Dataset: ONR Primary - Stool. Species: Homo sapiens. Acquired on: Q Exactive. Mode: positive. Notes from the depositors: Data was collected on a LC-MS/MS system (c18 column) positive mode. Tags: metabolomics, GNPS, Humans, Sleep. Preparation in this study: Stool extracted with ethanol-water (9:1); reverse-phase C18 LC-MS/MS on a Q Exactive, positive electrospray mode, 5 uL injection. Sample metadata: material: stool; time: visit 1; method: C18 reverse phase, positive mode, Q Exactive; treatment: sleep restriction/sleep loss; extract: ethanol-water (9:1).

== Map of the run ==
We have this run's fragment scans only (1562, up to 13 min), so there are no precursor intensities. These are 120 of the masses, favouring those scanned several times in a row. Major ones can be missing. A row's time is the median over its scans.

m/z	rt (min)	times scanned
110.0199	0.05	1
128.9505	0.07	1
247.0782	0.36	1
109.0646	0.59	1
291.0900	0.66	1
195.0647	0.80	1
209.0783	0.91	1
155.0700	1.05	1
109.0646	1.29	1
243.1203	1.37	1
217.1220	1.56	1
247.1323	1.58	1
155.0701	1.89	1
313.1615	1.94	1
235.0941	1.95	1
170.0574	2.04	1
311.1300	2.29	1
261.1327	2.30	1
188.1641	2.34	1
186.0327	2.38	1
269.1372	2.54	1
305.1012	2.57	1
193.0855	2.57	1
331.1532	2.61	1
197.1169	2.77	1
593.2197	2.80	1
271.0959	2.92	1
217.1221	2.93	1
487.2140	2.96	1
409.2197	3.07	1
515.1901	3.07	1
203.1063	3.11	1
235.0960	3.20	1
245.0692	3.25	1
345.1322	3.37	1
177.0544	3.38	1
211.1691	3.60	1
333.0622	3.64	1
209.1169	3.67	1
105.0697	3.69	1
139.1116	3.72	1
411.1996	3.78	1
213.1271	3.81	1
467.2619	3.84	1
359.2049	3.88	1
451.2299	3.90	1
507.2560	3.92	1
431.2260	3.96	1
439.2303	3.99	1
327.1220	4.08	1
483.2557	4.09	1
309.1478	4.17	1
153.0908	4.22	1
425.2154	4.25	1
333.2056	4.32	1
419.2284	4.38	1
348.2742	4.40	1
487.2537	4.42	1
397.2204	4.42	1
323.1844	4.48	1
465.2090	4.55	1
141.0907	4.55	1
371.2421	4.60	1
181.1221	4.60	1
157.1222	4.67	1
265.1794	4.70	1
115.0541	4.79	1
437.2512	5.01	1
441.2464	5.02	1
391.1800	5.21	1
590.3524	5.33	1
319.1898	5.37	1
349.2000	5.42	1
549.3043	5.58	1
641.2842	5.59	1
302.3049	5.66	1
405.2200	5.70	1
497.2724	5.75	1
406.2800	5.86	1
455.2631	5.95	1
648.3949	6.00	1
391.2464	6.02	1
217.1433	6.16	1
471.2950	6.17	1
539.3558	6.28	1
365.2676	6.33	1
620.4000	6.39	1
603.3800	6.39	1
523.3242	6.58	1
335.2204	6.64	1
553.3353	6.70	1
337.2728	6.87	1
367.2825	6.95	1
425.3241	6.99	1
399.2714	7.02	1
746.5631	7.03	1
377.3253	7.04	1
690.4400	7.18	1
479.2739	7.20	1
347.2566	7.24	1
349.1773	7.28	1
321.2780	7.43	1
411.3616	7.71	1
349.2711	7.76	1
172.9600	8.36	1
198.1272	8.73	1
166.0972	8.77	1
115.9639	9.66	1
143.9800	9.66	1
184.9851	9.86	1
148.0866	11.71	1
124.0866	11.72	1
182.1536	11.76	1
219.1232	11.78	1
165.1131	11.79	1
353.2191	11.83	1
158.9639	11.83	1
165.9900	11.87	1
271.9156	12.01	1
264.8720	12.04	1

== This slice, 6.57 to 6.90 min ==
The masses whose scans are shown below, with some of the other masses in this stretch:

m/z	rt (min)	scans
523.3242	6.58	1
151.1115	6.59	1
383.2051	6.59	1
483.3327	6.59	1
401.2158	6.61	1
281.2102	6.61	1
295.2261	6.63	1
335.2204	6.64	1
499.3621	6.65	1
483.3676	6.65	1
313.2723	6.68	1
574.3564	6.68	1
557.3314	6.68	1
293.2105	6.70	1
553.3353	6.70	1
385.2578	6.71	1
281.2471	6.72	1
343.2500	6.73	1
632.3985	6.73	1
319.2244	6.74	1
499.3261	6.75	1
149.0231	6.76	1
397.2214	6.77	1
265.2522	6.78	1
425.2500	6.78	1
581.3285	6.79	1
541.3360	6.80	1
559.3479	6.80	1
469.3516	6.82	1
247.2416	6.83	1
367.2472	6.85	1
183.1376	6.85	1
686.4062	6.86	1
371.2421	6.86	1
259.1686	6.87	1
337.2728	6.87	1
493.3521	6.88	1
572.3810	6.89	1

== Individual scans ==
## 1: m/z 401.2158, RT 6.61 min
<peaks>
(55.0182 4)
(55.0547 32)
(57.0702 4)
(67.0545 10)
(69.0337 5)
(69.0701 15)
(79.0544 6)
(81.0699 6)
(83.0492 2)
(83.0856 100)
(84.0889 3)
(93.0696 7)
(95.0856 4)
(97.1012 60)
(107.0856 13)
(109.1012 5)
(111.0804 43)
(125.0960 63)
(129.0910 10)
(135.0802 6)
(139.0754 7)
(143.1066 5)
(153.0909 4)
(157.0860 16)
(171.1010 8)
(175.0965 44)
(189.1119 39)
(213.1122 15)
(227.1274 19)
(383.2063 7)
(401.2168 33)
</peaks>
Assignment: Best ion formula, uncertain: C20H33O8+. Estimated probability 0.70.
Peaks: 401.2168: precursor | 383.2063: C20H31O7+ (loss of H2O) | 227.1274: C12H19O4+ (loss of C8H14O4) | 213.1122: C11H17O4+ (loss of C9H16O4) | 189.1119: C9H17O4+ | 175.0965: C8H15O4+ | 171.1010: C9H15O3+ | 157.0860: C8H13O3+ | 153.0909: C9H13O2+ | 143.1066: C8H15O2+ | 139.0754: C8H11O2+ | 129.0910: C7H13O2+ | 111.0804: C7H11O+ | 109.1012: C8H13+ | 107.0856: C8H11+ | 97.1012: C7H13+ | 93.0696: C7H9+ | 83.0856: C6H11+ | 81.0699: C6H9+ | 79.0544: C6H7+ | 69.0701: C5H9+ | 69.0337: C4H5O+ | 67.0545: C5H7+ | 57.0702: C4H9+ | 55.0547: C4H7+ | 55.0182: C3H3O+

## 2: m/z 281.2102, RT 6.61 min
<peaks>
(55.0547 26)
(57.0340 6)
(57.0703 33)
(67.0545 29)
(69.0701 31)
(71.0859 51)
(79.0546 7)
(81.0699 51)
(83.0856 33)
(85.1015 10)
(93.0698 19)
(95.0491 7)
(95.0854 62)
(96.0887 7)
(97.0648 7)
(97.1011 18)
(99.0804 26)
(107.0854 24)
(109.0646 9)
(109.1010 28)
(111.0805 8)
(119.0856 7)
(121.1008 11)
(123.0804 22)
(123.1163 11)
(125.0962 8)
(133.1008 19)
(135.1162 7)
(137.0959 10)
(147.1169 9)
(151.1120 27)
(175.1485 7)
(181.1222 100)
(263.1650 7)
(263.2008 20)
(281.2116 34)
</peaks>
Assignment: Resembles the [M+H]+ spectrum of FA 18:3;O (m/z 295.2268); the precursor differs by -CH2. That gives C17H28O3 ([M+H]+). The link is tentative.
Peaks: 281.2116: precursor | 263.2008: C17H27O2+ (loss of H2O) | 151.1120: C10H15O+ (loss of C7H14O2) | 147.1169: C11H15+ (loss of C6H14O3) | 137.0959: C9H13O+ (loss of C8H16O2) | 135.1162: C10H15+ (loss of C7H14O3) | 133.1008: C10H13+ (loss of C7H16O3) | 123.1163: C9H15+ (loss of C8H14O3) | 119.0856: C9H11+ (loss of C8H18O3) | 111.0805: C7H11O+ (loss of C10H18O2) | 109.1010: C8H13+ (loss of C9H16O3) | 109.0646: C7H9O+ (loss of C10H20O2) | 107.0854: C8H11+ (loss of C9H18O3) | 99.0804: C6H11O+ (loss of C11H18O2) | 97.1011: C7H13+ (loss of C10H16O3) | 97.0648: C6H9O+ (loss of C11H20O2) | 95.0854: C7H11+ (loss of C10H18O3) | 95.0491: C6H7O+ (loss of C11H22O2) | 93.0698: C7H9+ (loss of C10H20O3) | 85.1015: C6H13+ (loss of C11H16O3) | 83.0856: C6H11+ (loss of C11H18O3) | 81.0699: C6H9+ | 79.0546: C6H7+ | 71.0859: C5H11+ | 69.0701: C5H9+ | 67.0545: C5H7+ | 57.0703: C4H9+ | 57.0340: C3H5O+ | 55.0547: C4H7+

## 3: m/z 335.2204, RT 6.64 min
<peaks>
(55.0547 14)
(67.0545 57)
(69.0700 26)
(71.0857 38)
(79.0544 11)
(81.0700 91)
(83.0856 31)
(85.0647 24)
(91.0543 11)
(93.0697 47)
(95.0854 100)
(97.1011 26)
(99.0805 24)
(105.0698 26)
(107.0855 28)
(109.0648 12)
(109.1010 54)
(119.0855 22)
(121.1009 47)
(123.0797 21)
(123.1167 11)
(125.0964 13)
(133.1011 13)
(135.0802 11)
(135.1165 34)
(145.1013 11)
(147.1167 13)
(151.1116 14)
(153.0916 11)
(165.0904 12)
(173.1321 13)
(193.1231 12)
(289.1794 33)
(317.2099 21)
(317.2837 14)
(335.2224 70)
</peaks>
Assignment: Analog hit: FA 18:3;O2 | [M+H-H2O]+ | delta +42.0106 | +C2H2O. Ion formula C20H31O4+. The formula is firmer than the structure.
Peaks: 335.2224: precursor | 317.2099: C20H29O3+ (loss of H2O) | 193.1231: C12H17O2+ (loss of C8H14O2) | 165.0904: C10H13O2+ (loss of C10H18O2) | 153.0916: C9H13O2+ (loss of C11H18O2) | 151.1116: C10H15O+ (loss of C10H16O3) | 147.1167: C11H15+ (loss of C9H16O4) | 145.1013: C11H13+ (loss of C9H18O4) | 135.1165: C10H15+ | 133.1011: C10H13+ | 123.1167: C9H15+ | 119.0855: C9H11+ | 109.1010: C8H13+ | 109.0648: C7H9O+ | 107.0855: C8H11+ | 105.0698: C8H9+ | 97.1011: C7H13+ | 95.0854: C7H11+ | 93.0697: C7H9+ | 91.0543: C7H7+ | 85.0647: C5H9O+ | 83.0856: C6H11+ | 81.0700: C6H9+ | 79.0544: C6H7+ | 69.0700: C5H9+ | 67.0545: C5H7+ | 55.0547: C4H7+

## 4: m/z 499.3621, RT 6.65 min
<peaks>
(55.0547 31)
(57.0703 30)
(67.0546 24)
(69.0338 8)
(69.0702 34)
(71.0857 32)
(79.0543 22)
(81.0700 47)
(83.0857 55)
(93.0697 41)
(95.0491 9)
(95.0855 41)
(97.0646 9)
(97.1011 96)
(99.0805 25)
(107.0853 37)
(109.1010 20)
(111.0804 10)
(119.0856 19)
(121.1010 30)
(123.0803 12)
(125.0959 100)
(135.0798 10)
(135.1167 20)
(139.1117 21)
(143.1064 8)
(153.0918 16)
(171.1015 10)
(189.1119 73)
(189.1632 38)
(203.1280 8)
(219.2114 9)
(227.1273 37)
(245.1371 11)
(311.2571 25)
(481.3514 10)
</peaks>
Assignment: Best ion formula, uncertain: C28H51O7+.
Peaks: 481.3514: C28H49O6+ (loss of H2O) | 311.2571: C19H35O3+ (loss of C9H16O4) | 227.1273: C12H19O4+ | 219.2114: C16H27+ | 203.1280: C10H19O4+ | 189.1632: C14H21+ | 189.1119: C9H17O4+ | 171.1015: C9H15O3+ | 153.0918: C9H13O2+ | 143.1064: C8H15O2+ | 139.1117: C9H15O+ | 135.1167: C10H15+ | 119.0856: C9H11+ | 111.0804: C7H11O+ | 109.1010: C8H13+ | 107.0853: C8H11+ | 99.0805: C6H11O+ | 97.1011: C7H13+ | 97.0646: C6H9O+ | 95.0855: C7H11+ | 95.0491: C6H7O+ | 93.0697: C7H9+ | 83.0857: C6H11+ | 81.0700: C6H9+ | 79.0543: C6H7+ | 71.0857: C5H11+ | 69.0702: C5H9+ | 69.0338: C4H5O+ | 67.0546: C5H7+ | 57.0703: C4H9+ | 55.0547: C4H7+

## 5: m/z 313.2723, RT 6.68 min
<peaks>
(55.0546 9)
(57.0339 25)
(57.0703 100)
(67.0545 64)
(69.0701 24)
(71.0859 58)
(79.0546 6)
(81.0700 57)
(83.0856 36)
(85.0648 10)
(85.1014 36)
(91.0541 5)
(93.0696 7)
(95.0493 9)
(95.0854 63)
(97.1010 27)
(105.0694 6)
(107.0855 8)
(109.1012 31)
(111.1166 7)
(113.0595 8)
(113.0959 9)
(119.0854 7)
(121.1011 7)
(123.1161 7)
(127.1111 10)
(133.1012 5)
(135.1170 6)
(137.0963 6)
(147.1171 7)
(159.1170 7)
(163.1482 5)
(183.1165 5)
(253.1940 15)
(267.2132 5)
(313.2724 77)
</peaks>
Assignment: Ion formula C19H37O3+; adduct and structure open. Estimated probability 1.00.
Peaks: 313.2724: precursor | 163.1482: C12H19+ | 159.1170: C12H15+ | 147.1171: C11H15+ | 137.0963: C9H13O+ | 135.1170: C10H15+ | 133.1012: C10H13+ | 127.1111: C8H15O+ (loss of C11H22O2) | 123.1161: C9H15+ (loss of C10H22O3) | 119.0854: C9H11+ | 113.0959: C7H13O+ | 113.0595: C6H9O2+ | 111.1166: C8H15+ | 109.1012: C8H13+ | 107.0855: C8H11+ | 105.0694: C8H9+ | 97.1010: C7H13+ | 95.0854: C7H11+ | 95.0493: C6H7O+ | 93.0696: C7H9+ | 91.0541: C7H7+ | 85.1014: C6H13+ | 85.0648: C5H9O+ | 83.0856: C6H11+ | 81.0700: C6H9+ | 79.0546: C6H7+ | 71.0859: C5H11+ | 69.0701: C5H9+ | 67.0545: C5H7+ | 57.0703: C4H9+ | 57.0339: C3H5O+ | 55.0546: C4H7+

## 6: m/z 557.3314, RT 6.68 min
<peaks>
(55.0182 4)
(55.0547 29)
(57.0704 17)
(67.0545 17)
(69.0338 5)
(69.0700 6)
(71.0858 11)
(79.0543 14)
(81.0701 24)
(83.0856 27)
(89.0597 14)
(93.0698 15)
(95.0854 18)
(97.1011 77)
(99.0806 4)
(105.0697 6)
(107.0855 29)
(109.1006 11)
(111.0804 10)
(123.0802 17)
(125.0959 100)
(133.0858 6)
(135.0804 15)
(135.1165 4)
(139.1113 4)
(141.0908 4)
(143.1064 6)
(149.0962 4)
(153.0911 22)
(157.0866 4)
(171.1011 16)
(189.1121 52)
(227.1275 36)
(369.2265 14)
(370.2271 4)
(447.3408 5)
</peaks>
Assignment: Ion formula C29H49O10+; adduct and structure open. Estimated probability 0.91.
Peaks: 369.2265: C20H33O6+ (loss of C9H16O4) | 227.1275: C12H19O4+ | 189.1121: C9H17O4+ | 171.1011: C9H15O3+ | 153.0911: C9H13O2+ | 143.1064: C8H15O2+ | 141.0908: C8H13O2+ | 139.1113: C9H15O+ | 133.0858: C6H13O3+ | 111.0804: C7H11O+ | 109.1006: C8H13+ | 107.0855: C8H11+ | 105.0697: C8H9+ | 99.0806: C6H11O+ | 97.1011: C7H13+ | 95.0854: C7H11+ | 93.0698: C7H9+ | 89.0597: C4H9O2+ | 83.0856: C6H11+ | 81.0701: C6H9+ | 79.0543: C6H7+ | 71.0858: C5H11+ | 69.0700: C5H9+ | 69.0338: C4H5O+ | 67.0545: C5H7+ | 57.0704: C4H9+ | 55.0547: C4H7+ | 55.0182: C3H3O+

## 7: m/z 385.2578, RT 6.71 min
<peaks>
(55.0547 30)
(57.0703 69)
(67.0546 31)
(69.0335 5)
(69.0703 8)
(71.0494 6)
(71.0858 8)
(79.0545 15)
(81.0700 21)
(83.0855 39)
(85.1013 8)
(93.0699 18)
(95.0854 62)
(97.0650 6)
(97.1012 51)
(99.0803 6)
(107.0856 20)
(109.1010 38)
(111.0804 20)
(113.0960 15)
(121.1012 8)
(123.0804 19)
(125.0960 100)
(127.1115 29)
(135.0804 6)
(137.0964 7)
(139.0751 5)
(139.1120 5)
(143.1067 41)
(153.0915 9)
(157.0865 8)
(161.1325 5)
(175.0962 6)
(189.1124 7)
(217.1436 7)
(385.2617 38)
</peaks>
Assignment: Best ion formula, uncertain: C21H37O6+. This ion alone may not settle the call. Estimated probability 0.79.
Peaks: 385.2617: precursor | 217.1436: C11H21O4+ (loss of C10H16O2) | 189.1124: C9H17O4+ (loss of C12H20O2) | 175.0962: C8H15O4+ | 161.1325: C12H17+ | 157.0865: C8H13O3+ | 153.0915: C9H13O2+ | 143.1067: C8H15O2+ | 139.1120: C9H15O+ | 139.0751: C8H11O2+ | 137.0964: C9H13O+ | 127.1115: C8H15O+ | 113.0960: C7H13O+ | 111.0804: C7H11O+ | 109.1010: C8H13+ | 107.0856: C8H11+ | 99.0803: C6H11O+ | 97.1012: C7H13+ | 97.0650: C6H9O+ | 95.0854: C7H11+ | 93.0699: C7H9+ | 85.1013: C6H13+ | 83.0855: C6H11+ | 81.0700: C6H9+ | 79.0545: C6H7+ | 71.0858: C5H11+ | 71.0494: C4H7O+ | 69.0703: C5H9+ | 69.0335: C4H5O+ | 67.0546: C5H7+ | 57.0703: C4H9+ | 55.0547: C4H7+

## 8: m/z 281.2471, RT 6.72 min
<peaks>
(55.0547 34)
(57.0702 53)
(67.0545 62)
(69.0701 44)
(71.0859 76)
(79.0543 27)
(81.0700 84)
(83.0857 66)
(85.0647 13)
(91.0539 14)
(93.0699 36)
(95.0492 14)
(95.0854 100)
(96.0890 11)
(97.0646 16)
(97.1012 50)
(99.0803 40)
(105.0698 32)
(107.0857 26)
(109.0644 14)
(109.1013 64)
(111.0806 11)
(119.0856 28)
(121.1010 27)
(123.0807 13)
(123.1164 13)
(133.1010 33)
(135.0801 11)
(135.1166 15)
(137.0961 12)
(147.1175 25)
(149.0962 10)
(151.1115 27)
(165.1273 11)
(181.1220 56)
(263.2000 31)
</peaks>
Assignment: Ion formula C18H33O2+; adduct and structure open. Estimated probability 1.00.
Peaks: 181.1220: C11H17O2+ (loss of C7H16) | 165.1273: C11H17O+ (loss of C7H16O) | 151.1115: C10H15O+ (loss of C8H18O) | 149.0962: C10H13O+ | 147.1175: C11H15+ | 137.0961: C9H13O+ (loss of C9H20O) | 135.1166: C10H15+ (loss of C8H18O2) | 133.1010: C10H13+ | 123.1164: C9H15+ (loss of C9H18O2) | 119.0856: C9H11+ | 111.0806: C7H11O+ (loss of C11H22O) | 109.1013: C8H13+ (loss of C10H20O2) | 109.0644: C7H9O+ (loss of C11H24O) | 107.0857: C8H11+ (loss of C10H22O2) | 105.0698: C8H9+ | 99.0803: C6H11O+ (loss of C12H22O) | 97.1012: C7H13+ (loss of C11H20O2) | 97.0646: C6H9O+ (loss of C12H24O) | 95.0854: C7H11+ (loss of C11H22O2) | 95.0492: C6H7O+ (loss of C12H26O) | 93.0699: C7H9+ (loss of C11H24O2) | 91.0539: C7H7+ | 85.0647: C5H9O+ (loss of C13H24O) | 83.0857: C6H11+ (loss of C12H22O2) | 81.0700: C6H9+ | 79.0543: C6H7+ | 71.0859: C5H11+ | 69.0701: C5H9+ | 67.0545: C5H7+ | 57.0702: C4H9+ | 55.0547: C4H7+

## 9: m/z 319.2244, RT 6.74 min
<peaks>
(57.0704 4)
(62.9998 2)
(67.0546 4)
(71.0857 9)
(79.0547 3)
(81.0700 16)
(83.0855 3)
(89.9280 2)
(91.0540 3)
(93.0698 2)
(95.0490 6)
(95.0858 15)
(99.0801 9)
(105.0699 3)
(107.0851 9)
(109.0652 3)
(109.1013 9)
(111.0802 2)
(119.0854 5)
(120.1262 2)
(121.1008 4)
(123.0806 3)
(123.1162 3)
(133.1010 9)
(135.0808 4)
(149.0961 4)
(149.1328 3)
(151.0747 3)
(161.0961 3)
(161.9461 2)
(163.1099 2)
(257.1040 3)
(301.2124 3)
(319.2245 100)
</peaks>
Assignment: Best ion formula, uncertain: C18H32NaO3+. This ion alone may not settle the call. Estimated probability 0.83.
Peaks: 319.2245: precursor | 163.1099: C9H16NaO+ (loss of C9H16O2) | 161.0961: C11H13O+ | 151.0747: C9H11O2+ | 149.1328: C11H17+ (loss of C7H15NaO3) | 149.0961: C10H13O+ | 133.1010: C10H13+ | 123.1162: C9H15+ (loss of C9H17NaO3) | 119.0854: C9H11+ | 111.0802: C7H11O+ | 109.1013: C8H13+ | 109.0652: C7H9O+ | 107.0851: C8H11+ | 105.0699: C8H9+ | 99.0801: C6H11O+ | 95.0858: C7H11+ | 95.0490: C6H7O+ | 93.0698: C7H9+ | 91.0540: C7H7+ | 83.0855: C6H11+ | 81.0700: C6H9+ | 79.0547: C6H7+ | 71.0857: C5H11+ | 67.0546: C5H7+ | 57.0704: C4H9+

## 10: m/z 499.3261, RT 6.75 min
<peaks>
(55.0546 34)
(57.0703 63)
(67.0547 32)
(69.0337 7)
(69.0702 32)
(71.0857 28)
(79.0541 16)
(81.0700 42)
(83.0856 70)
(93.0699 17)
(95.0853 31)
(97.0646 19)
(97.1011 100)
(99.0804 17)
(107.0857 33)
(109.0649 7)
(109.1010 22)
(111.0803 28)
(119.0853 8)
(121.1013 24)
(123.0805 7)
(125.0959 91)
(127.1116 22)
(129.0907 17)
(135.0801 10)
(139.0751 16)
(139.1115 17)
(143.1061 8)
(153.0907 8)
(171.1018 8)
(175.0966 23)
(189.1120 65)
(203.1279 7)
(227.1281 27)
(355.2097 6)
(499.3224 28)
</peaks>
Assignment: Tentative formulas, best first: C27H47O8+, score 0.82. Under C27H47O8+: fragments: 227.1281 C12H19O4+, 203.1279 C10H19O4+, 189.1120 C9H17O4+, 175.0966 C8H15O4+, 171.1018 C9H15O3+, 153.0907 C9H13O2+, 143.1061 C8H15O2+, 139.1115 C9H15O+, 139.0751 C8H11O2+, 129.0907 C7H13O2+, 127.1116 C8H15O+, 119.0853 C9H11+, 111.0803 C7H11O+, 109.1010 C8H13+, 109.0649 C7H9O+, 107.0857 C8H11+, 99.0804 C6H11O+, 97.1011 C7H13+, 97.0646 C6H9O+, 95.0853 C7H11+, 93.0699 C7H9+, 83.0856 C6H11+, 81.0700 C6H9+, 79.0541 C6H7+, 71.0857 C5H11+, 69.0702 C5H9+, 69.0337 C4H5O+, 67.0547 C5H7+, 57.0703 C4H9+, 55.0546 C4H7+.

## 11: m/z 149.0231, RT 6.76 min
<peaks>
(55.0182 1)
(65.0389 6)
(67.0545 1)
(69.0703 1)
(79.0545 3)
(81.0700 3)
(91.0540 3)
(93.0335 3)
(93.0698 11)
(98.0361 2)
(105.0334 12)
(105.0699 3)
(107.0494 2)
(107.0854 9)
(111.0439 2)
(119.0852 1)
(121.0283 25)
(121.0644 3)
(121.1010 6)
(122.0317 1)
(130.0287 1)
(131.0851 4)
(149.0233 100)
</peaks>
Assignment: Ion formula C8H5O3+; adduct and structure open. Estimated probability 1.00.
Peaks: 149.0233: precursor | 121.0283: C7H5O2+ (loss of CO) | 105.0334: C7H5O+ (loss of CO2) | 93.0335: C6H5O+ (loss of C2O2) | 65.0389: C5H5+ (loss of C3O3)

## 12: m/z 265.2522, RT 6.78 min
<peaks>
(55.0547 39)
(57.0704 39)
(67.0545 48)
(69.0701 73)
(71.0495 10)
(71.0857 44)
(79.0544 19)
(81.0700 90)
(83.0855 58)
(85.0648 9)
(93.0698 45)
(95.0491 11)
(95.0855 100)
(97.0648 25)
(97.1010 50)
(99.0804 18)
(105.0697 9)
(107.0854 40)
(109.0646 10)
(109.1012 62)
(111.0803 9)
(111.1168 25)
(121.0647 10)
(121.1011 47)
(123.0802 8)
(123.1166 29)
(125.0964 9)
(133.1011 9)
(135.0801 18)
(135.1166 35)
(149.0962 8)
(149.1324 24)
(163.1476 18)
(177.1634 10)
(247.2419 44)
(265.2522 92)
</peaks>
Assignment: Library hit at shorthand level: FA 18:1 | C18H34O2 | [M+H-H2O]+. Compound class: fatty acid.
Peaks: 265.2522: precursor | 247.2419: C18H31+ (loss of H2O) | 177.1634: C13H21+ (loss of C5H12O) | 163.1476: C12H19+ (loss of C6H14O) | 149.1324: C11H17+ (loss of C7H16O) | 135.1166: C10H15+ (loss of C8H18O) | 123.1166: C9H15+ (loss of C9H18O) | 111.1168: C8H15+ (loss of C10H18O) | 111.0803: C7H11O+ (loss of C11H22) | 109.1012: C8H13+ (loss of C10H20O) | 107.0854: C8H11+ (loss of C10H22O) | 99.0804: C6H11O+ (loss of C12H22) | 97.1010: C7H13+ (loss of C11H20O) | 97.0648: C6H9O+ (loss of C12H24) | 95.0855: C7H11+ (loss of C11H22O) | 93.0698: C7H9+ (loss of C11H24O) | 85.0648: C5H9O+ (loss of C13H24) | 83.0855: C6H11+ (loss of C12H22O) | 81.0700: C6H9+ (loss of C12H24O) | 79.0544: C6H7+ (loss of C12H26O) | 71.0857: C5H11+ (loss of C13H22O) | 71.0495: C4H7O+ (loss of C14H26) | 69.0701: C5H9+ (loss of C13H24O) | 67.0545: C5H7+ (loss of C13H26O) | 57.0704: C4H9+ | 55.0547: C4H7+

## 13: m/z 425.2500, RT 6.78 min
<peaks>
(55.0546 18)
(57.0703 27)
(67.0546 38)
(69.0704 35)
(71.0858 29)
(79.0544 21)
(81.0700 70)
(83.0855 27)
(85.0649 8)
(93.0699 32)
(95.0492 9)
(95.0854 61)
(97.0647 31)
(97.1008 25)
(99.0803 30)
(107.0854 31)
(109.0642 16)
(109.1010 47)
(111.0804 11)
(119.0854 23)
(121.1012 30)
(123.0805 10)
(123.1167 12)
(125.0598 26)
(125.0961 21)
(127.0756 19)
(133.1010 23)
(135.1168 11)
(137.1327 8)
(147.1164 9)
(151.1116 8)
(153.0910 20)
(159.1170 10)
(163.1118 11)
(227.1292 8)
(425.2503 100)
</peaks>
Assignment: Tentative formulas, best first: C21H38NaO7+, score 0.13; C27H37O2S+, score 0.12. By mass alone: 163.1118 C11H15O+, 159.1170 C12H15+, 153.0910 C9H13O2+, 151.1116 C10H15O+, 147.1164 C11H15+, 137.1327 C10H17+, 135.1168 C10H15+, 133.1010 C10H13+, 127.0756 C7H11O2+, 125.0598 C7H9O2+, 123.1167 C9H15+, 119.0854 C9H11+, 111.0804 C7H11O+, 109.1010 C8H13+, 109.0642 C7H9O+, 107.0854 C8H11+, 99.0803 C6H11O+, 97.1008 C7H13+, 97.0647 C6H9O+, 95.0854 C7H11+, 95.0492 C6H7O+, 93.0699 C7H9+, 85.0649 C5H9O+, 83.0855 C6H11+, 81.0700 C6H9+, 79.0544 C6H7+, 71.0858 C5H11+, 67.0546 C5H7+, 57.0703 C4H9+, 55.0546 C4H7+.

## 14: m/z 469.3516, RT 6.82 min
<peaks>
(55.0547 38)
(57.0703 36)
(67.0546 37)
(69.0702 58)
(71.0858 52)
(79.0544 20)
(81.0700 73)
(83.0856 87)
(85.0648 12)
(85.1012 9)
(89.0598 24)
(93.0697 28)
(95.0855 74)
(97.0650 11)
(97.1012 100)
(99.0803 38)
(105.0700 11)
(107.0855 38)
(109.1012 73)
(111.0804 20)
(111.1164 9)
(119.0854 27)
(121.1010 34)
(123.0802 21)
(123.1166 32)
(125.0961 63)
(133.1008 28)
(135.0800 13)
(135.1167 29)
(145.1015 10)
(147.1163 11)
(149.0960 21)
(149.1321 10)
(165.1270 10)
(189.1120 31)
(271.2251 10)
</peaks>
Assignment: Best ion formula, uncertain: C27H49O6+. The call may need more than this one scan. Estimated probability 0.59.
Peaks: 189.1120: C9H17O4+ | 165.1270: C11H17O+ | 149.1321: C11H17+ | 149.0960: C10H13O+ | 147.1163: C11H15+ | 145.1015: C11H13+ | 135.1167: C10H15+ | 133.1008: C10H13+ | 123.1166: C9H15+ | 119.0854: C9H11+ | 111.1164: C8H15+ | 111.0804: C7H11O+ | 109.1012: C8H13+ | 107.0855: C8H11+ | 105.0700: C8H9+ | 99.0803: C6H11O+ | 97.1012: C7H13+ | 97.0650: C6H9O+ | 95.0855: C7H11+ | 93.0697: C7H9+ | 85.1012: C6H13+ | 85.0648: C5H9O+ | 83.0856: C6H11+ | 81.0700: C6H9+ | 79.0544: C6H7+ | 71.0858: C5H11+ | 69.0702: C5H9+ | 67.0546: C5H7+ | 57.0703: C4H9+ | 55.0547: C4H7+

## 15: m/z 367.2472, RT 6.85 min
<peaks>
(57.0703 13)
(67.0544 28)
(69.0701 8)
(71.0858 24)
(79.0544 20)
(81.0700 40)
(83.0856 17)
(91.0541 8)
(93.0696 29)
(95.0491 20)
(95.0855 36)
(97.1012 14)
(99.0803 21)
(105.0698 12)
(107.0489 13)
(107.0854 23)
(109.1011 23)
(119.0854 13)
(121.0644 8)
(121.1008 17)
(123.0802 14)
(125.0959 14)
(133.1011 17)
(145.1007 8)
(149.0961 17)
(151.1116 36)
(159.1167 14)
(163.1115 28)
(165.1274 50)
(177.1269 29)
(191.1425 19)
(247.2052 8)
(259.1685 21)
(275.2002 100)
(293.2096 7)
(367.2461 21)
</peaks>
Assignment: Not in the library, but it fragments like MG 18:3 offset by +13.9793 = +O -H2. Likely C21H34O5, observed as [M+H]+. The scaffold is a hypothesis.
Peaks: 367.2461: precursor | 275.2002: C18H27O2+ (loss of C3H8O3) | 247.2052: C17H27O+ (loss of C4H8O4) | 191.1425: C13H19O+ (loss of C8H16O4) | 177.1269: C12H17O+ (loss of C9H18O4) | 163.1115: C11H15O+ | 159.1167: C12H15+ | 151.1116: C10H15O+ | 149.0961: C10H13O+ | 145.1007: C11H13+ | 133.1011: C10H13+ | 121.0644: C8H9O+ | 119.0854: C9H11+ | 109.1011: C8H13+ | 107.0854: C8H11+ | 107.0489: C7H7O+ | 105.0698: C8H9+ | 99.0803: C6H11O+ | 97.1012: C7H13+ | 95.0855: C7H11+ | 95.0491: C6H7O+ | 93.0696: C7H9+ | 91.0541: C7H7+ | 83.0856: C6H11+ | 81.0700: C6H9+ | 79.0544: C6H7+ | 69.0701: C5H9+ | 67.0544: C5H7+ | 57.0703: C4H9+

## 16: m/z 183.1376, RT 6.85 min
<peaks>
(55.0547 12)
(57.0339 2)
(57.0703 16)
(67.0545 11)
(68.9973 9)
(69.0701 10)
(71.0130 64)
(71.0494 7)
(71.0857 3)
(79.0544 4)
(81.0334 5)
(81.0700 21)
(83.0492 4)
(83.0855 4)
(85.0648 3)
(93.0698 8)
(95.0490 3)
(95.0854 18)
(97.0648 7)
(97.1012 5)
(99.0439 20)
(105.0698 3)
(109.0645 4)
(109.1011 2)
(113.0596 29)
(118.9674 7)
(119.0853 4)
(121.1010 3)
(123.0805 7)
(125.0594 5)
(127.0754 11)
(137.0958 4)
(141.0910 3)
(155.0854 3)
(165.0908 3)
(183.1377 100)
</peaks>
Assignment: Ion formula C11H19O2+; adduct and structure open. Estimated probability 1.00.
Peaks: 183.1377: precursor | 141.0910: C8H13O2+ (loss of C3H6) | 137.0958: C9H13O+ (loss of C2H6O) | 127.0754: C7H11O2+ (loss of C4H8) | 125.0594: C7H9O2+ (loss of C4H10) | 119.0853: C9H11+ | 113.0596: C6H9O2+ (loss of C5H10) | 109.0645: C7H9O+ (loss of C4H10O) | 105.0698: C8H9+ | 99.0439: C5H7O2+ (loss of C6H12) | 97.1012: C7H13+ (loss of C4H6O2) | 97.0648: C6H9O+ (loss of C5H10O) | 95.0854: C7H11+ (loss of C4H8O2) | 95.0490: C6H7O+ (loss of C5H12O) | 93.0698: C7H9+ (loss of C4H10O2) | 85.0648: C5H9O+ (loss of C6H10O) | 83.0855: C6H11+ (loss of C5H8O2) | 83.0492: C5H7O+ (loss of C6H12O) | 81.0700: C6H9+ (loss of C5H10O2) | 81.0334: C5H5O+ (loss of C6H14O) | 79.0544: C6H7+ (loss of C5H12O2) | 71.0857: C5H11+ (loss of C6H8O2) | 71.0494: C4H7O+ (loss of C7H12O) | 71.0130: C3H3O2+ (loss of C8H16) | 69.0701: C5H9+ (loss of C6H10O2) | 68.9973: C3HO2+ (loss of C8H18) | 67.0545: C5H7+ (loss of C6H12O2) | 57.0703: C4H9+ (loss of C7H10O2) | 55.0547: C4H7+ (loss of C7H12O2)

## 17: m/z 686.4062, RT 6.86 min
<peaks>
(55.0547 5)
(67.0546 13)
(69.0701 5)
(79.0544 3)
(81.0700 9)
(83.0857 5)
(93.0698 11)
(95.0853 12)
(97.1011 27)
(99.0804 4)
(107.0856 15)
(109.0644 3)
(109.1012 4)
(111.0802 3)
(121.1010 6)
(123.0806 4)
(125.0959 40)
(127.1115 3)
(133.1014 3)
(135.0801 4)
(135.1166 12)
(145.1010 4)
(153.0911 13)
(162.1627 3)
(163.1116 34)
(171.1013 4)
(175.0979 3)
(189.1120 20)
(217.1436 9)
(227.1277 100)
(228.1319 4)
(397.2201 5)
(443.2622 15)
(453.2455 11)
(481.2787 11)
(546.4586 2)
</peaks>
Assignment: By mass alone: 163.1116 C11H15O+, 153.0911 C9H13O2+, 135.1166 C10H15+, 107.0856 C8H11+, 97.1011 C7H13+, 95.0853 C7H11+, 93.0698 C7H9+, 83.0857 C6H11+, 81.0700 C6H9+, 67.0546 C5H7+.

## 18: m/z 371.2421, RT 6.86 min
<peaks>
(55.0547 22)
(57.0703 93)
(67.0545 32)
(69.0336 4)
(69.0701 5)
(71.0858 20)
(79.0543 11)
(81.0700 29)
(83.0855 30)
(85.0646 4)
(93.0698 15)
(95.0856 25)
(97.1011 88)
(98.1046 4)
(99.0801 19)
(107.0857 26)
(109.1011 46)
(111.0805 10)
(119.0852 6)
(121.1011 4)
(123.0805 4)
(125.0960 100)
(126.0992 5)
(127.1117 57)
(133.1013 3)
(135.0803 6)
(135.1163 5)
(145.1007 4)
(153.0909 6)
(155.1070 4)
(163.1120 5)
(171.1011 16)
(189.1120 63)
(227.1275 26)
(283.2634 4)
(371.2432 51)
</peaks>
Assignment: Best ion formula, uncertain: C20H35O6+. Estimated probability 0.88.
Peaks: 371.2432: precursor | 283.2634: C18H35O2+ (loss of C2O4) | 227.1275: C12H19O4+ (loss of C8H16O2) | 189.1120: C9H17O4+ (loss of C11H18O2) | 171.1011: C9H15O3+ | 163.1120: C11H15O+ | 155.1070: C9H15O2+ | 153.0909: C9H13O2+ | 135.1163: C10H15+ | 127.1117: C8H15O+ | 119.0852: C9H11+ | 111.0805: C7H11O+ | 109.1011: C8H13+ | 107.0857: C8H11+ | 99.0801: C6H11O+ | 97.1011: C7H13+ | 95.0856: C7H11+ | 93.0698: C7H9+ | 85.0646: C5H9O+ | 83.0855: C6H11+ | 81.0700: C6H9+ | 79.0543: C6H7+ | 71.0858: C5H11+ | 69.0701: C5H9+ | 69.0336: C4H5O+ | 67.0545: C5H7+ | 57.0703: C4H9+ | 55.0547: C4H7+

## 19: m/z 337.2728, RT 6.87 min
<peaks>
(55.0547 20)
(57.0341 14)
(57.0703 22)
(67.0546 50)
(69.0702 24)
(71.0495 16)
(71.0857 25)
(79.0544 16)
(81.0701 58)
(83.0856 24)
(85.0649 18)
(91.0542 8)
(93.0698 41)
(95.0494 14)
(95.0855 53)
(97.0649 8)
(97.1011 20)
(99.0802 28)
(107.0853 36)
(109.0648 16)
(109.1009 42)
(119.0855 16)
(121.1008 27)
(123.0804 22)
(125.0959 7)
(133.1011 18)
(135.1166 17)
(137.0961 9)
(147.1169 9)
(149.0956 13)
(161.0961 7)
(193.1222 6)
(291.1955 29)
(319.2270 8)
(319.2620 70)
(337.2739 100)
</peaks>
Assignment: Ion formula C21H37O3+; adduct and structure open. Estimated probability 1.00.
Peaks: 337.2739: precursor | 319.2620: C21H35O2+ (loss of H2O) | 193.1222: C12H17O2+ (loss of C9H20O) | 161.0961: C11H13O+ | 149.0956: C10H13O+ (loss of C11H24O2) | 147.1169: C11H15+ (loss of C10H22O3) | 137.0961: C9H13O+ | 135.1166: C10H15+ | 133.1011: C10H13+ | 119.0855: C9H11+ | 109.1009: C8H13+ | 109.0648: C7H9O+ | 107.0853: C8H11+ | 99.0802: C6H11O+ | 97.1011: C7H13+ | 97.0649: C6H9O+ | 95.0855: C7H11+ | 95.0494: C6H7O+ | 93.0698: C7H9+ | 91.0542: C7H7+ | 85.0649: C5H9O+ | 83.0856: C6H11+ | 81.0701: C6H9+ | 79.0544: C6H7+ | 71.0857: C5H11+ | 71.0495: C4H7O+ | 69.0702: C5H9+ | 67.0546: C5H7+ | 57.0703: C4H9+ | 57.0341: C3H5O+ | 55.0547: C4H7+

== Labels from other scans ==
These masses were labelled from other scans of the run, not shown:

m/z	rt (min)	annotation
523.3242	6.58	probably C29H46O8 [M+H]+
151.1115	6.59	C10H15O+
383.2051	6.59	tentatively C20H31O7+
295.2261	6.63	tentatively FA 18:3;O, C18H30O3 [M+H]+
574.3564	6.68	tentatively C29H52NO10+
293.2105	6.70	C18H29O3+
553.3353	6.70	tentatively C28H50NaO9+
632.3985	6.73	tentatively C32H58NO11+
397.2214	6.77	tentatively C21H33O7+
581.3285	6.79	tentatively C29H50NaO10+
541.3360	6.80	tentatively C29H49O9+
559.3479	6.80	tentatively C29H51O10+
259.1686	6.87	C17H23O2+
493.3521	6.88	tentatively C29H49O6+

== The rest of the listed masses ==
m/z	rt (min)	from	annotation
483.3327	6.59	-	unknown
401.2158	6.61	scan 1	tentatively C20H33O8+
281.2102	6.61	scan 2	probably C17H28O3 [M+H]+
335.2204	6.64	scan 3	C20H31O4+
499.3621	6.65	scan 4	tentatively C28H51O7+
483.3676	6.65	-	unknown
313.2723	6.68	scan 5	C19H37O3+
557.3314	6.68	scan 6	C29H49O10+
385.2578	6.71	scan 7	tentatively C21H37O6+
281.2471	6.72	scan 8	C18H33O2+
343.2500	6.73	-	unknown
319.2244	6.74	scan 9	tentatively C18H32NaO3+
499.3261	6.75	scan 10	unknown
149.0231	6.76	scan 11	C8H5O3+
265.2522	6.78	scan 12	putatively FA 18:1, C18H34O2 [M+H-H2O]+
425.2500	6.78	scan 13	unknown
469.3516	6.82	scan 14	tentatively C27H49O6+
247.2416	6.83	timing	probably [M+H-2H2O]+ of the molecule that gives 265.2522 (putatively FA 18:1)
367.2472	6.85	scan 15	probably C21H34O5 [M+H]+
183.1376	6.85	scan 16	C11H19O2+
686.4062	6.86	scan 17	unknown
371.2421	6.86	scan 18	tentatively C20H35O6+
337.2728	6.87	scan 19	C21H37O3+
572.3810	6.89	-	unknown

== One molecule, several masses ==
- At 6.78 min, 2 masses probably come from one molecule, putatively FA 18:1 (C18H34O2): 265.2522 [M+H-H2O]+ and 247.2416 [M+H-2H2O]+.